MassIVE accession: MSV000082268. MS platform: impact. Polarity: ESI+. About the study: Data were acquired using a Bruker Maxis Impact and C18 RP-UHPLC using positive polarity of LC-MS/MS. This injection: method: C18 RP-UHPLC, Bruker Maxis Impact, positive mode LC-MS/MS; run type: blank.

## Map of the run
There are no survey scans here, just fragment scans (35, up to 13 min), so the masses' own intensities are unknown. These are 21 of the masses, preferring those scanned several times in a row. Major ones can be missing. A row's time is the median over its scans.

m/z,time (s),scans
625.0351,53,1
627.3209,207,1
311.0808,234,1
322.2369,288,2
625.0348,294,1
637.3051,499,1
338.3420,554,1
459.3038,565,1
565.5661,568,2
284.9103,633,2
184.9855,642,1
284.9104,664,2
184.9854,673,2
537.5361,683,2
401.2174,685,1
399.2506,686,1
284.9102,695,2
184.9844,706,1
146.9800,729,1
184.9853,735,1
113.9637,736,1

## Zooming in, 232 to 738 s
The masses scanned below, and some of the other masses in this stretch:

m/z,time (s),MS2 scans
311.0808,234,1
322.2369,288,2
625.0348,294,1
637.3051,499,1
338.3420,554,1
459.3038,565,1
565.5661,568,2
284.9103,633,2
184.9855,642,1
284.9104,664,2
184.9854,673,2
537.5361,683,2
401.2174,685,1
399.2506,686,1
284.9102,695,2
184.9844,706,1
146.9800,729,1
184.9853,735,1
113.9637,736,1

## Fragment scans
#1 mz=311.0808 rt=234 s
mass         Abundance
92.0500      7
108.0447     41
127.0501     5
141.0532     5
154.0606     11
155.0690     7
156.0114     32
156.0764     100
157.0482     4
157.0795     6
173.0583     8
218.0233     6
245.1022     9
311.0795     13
Fragment formulas: 156.0764 C6H10N3O2+, 156.0114 C6H6NO2S+, 154.0606 C6H8N3O2+, 108.0447 C6H6NO+. Likely Sulfadimethoxine, COc1cc(NS(=O)(=O)c2ccc(N)cc2)nc(OC)n1 (C12H14N4O4S, [M+H]+). Class: Benzene and substituted derivatives.
Chance of each structure for C12H14N4O4S [M+H]+:
  0.79 Sulfadimethoxine, COc1cc(NS(=O)(=O)c2ccc(N)cc2)nc(OC)n1
  0.09 sulphamoprine, COc1cc(OC)nc(NS(=O)(=O)c2ccc(N)cc2)n1
  0.05 Sulfadoxine, COc1ncnc(NS(=O)(=O)c2ccc(N)cc2)c1OC
  0.07 not listed

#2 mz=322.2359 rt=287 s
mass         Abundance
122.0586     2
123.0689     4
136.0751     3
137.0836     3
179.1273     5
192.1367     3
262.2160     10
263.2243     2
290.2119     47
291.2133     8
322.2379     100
Losses from the precursor: C2H4O2 to 262.2160. Peaks explained: 290.2119 C18H28NO2+, 262.2160 C17H28NO+. Tentatively methyl 12-(5-hydroxy-6-methyl-2-pyridinyl)dodecanoate, COC(=O)CCCCCCCCCCCc1ccc(O)c(C)n1 or a related isomer (C19H31NO3, [M+H]+).
Chance of each structure for C19H31NO3 [M+H]+:
  0.27 methyl 12-(5-hydroxy-6-methyl-2-pyridinyl)dodecanoate, COC(=O)CCCCCCCCCCCc1ccc(O)c(C)n1
  0.73 not listed

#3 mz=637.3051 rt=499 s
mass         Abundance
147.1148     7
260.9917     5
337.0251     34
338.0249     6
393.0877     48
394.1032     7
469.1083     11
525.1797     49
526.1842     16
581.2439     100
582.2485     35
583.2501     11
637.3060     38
Losses from the precursor: C4H8 to 581.2439. Assigned product ions: 581.2439 C29H43O8P2+, 525.1797 C25H35O8P2+, 393.0877 C15H23O8P2+, 260.9917 C5H11O8P2+. Ion formula probably C33H51O8P2+.
Chance of each structure for C33H50O8P2 [M+H]+:
  0.47 CC(C)(C)c1ccc(OP2(=O)OCC3(CO2)COP(=O)(Oc2ccc(C(C)(C)C)cc2C(C)(C)C)OC3)c(C(C)(C)C)c1
  0.53 not listed

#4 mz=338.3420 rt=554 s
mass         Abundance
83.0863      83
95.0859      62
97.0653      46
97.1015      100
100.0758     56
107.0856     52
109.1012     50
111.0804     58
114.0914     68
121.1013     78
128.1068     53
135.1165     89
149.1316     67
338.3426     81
Assigned product ions: 135.1165 C10H15+, 121.1013 C9H13+, 97.1015 C7H13+, 83.0863 C6H11+. Ion C22H44NO+, likely [M+H]+ of C22H43NO; structure open. Class: Fatty Acyls.

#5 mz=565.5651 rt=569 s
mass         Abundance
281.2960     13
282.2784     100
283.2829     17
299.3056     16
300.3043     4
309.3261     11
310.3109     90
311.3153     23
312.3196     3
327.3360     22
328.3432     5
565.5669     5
Assigned product ions: 327.3360 C20H43N2O+, 310.3109 C20H40NO+, 299.3056 C18H39N2O+, 282.2784 C18H36NO+. [M+H]+ of C36H72N2O2; probably N-[2-(hexadecanoylamino)ethyl]octadecanamide, CCCCCCCCCCCCCCCCCC(=O)NCCNC(=O)CCCCCCCCCCCCCCC or a near isomer. Class: Fatty Acyls.

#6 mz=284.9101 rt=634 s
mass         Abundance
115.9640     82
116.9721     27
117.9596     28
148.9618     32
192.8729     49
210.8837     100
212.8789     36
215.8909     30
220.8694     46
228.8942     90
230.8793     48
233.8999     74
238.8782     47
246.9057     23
Likely inorganic or metal-containing ion.

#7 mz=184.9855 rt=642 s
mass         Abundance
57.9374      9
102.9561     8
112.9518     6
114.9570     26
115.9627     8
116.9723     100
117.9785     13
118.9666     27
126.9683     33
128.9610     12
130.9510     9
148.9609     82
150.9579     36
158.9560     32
Likely inorganic or metal-containing ion.

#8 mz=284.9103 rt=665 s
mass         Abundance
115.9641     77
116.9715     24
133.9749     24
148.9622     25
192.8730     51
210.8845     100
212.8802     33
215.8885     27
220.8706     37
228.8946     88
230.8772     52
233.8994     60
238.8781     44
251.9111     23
Likely inorganic or metal-containing ion.

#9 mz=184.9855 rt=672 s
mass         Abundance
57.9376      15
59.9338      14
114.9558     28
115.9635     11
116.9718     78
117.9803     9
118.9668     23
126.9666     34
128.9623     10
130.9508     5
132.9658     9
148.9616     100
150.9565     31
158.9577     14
Likely inorganic or metal-containing ion.

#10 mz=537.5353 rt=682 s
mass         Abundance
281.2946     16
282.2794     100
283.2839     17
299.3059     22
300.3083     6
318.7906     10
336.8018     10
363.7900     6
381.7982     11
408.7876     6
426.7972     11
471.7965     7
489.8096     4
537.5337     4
Tentatively N-[2-(hexadecanoylamino)ethyl]hexadecanamide, CCCCCCCCCCCCCCCC(=O)NCCNC(=O)CCCCCCCCCCCCCCC or a related isomer (C34H68N2O2, [M+H]+). Class: Fatty Acyls. A better scan would help confirm this.

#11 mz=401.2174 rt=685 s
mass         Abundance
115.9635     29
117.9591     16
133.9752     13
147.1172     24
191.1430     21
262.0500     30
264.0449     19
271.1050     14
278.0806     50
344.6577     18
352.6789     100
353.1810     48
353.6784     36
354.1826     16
Likely metal adduct ion.

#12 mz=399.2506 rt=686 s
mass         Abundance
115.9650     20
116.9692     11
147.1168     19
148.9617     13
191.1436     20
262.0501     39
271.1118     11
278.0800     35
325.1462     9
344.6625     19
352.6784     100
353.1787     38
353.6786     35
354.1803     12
No confident formula. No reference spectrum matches.

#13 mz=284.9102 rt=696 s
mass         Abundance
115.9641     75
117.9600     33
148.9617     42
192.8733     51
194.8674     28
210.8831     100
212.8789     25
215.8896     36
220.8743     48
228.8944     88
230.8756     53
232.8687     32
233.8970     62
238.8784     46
Likely inorganic or metal-containing ion.

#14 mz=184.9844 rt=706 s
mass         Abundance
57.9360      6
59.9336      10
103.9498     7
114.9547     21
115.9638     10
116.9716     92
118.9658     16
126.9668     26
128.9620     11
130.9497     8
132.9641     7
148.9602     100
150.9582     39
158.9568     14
Likely inorganic or metal-containing ion.

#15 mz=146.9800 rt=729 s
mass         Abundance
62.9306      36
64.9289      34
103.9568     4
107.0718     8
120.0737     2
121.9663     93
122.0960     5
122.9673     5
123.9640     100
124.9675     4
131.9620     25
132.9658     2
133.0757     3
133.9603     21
Likely inorganic or metal-containing ion.

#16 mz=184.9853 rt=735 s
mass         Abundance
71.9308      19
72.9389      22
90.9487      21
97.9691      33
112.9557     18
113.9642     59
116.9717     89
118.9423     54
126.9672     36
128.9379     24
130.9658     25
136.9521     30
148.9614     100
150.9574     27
Likely inorganic or metal-containing ion.

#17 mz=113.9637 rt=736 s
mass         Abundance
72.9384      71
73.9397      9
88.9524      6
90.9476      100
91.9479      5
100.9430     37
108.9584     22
Likely inorganic or metal-containing ion.

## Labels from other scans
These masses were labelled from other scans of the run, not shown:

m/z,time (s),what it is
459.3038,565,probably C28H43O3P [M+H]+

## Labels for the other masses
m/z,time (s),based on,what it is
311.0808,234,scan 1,"likely Sulfadimethoxine, C12H14N4O4S [M+H]+, often an added standard"
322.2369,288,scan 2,"tentatively methyl 12-(5-hydroxy-6-methyl-2-pyridinyl)dodecanoate or an isomer, C19H31NO3 [M+H]+"
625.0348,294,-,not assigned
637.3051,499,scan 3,tentatively C33H51O8P2+
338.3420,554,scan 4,probably C22H43NO [M+H]+
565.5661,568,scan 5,"likely N-[2-(hexadecanoylamino)ethyl]octadecanamide or an isomer, C36H72N2O2 [M+H]+, usually a lab contaminant"
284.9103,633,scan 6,probably an inorganic or metal-containing ion
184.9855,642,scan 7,probably an inorganic or metal-containing ion
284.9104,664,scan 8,probably an inorganic or metal-containing ion
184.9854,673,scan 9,probably an inorganic or metal-containing ion
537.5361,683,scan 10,"tentatively N-[2-(hexadecanoylamino)ethyl]hexadecanamide or an isomer, C34H68N2O2 [M+H]+, usually a lab contaminant"
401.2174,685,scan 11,probably a metal adduct ion
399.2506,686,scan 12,not assigned
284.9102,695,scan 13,probably an inorganic or metal-containing ion
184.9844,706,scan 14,probably an inorganic or metal-containing ion
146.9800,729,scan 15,probably an inorganic or metal-containing ion
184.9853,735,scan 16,probably an inorganic or metal-containing ion
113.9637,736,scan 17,probably an inorganic or metal-containing ion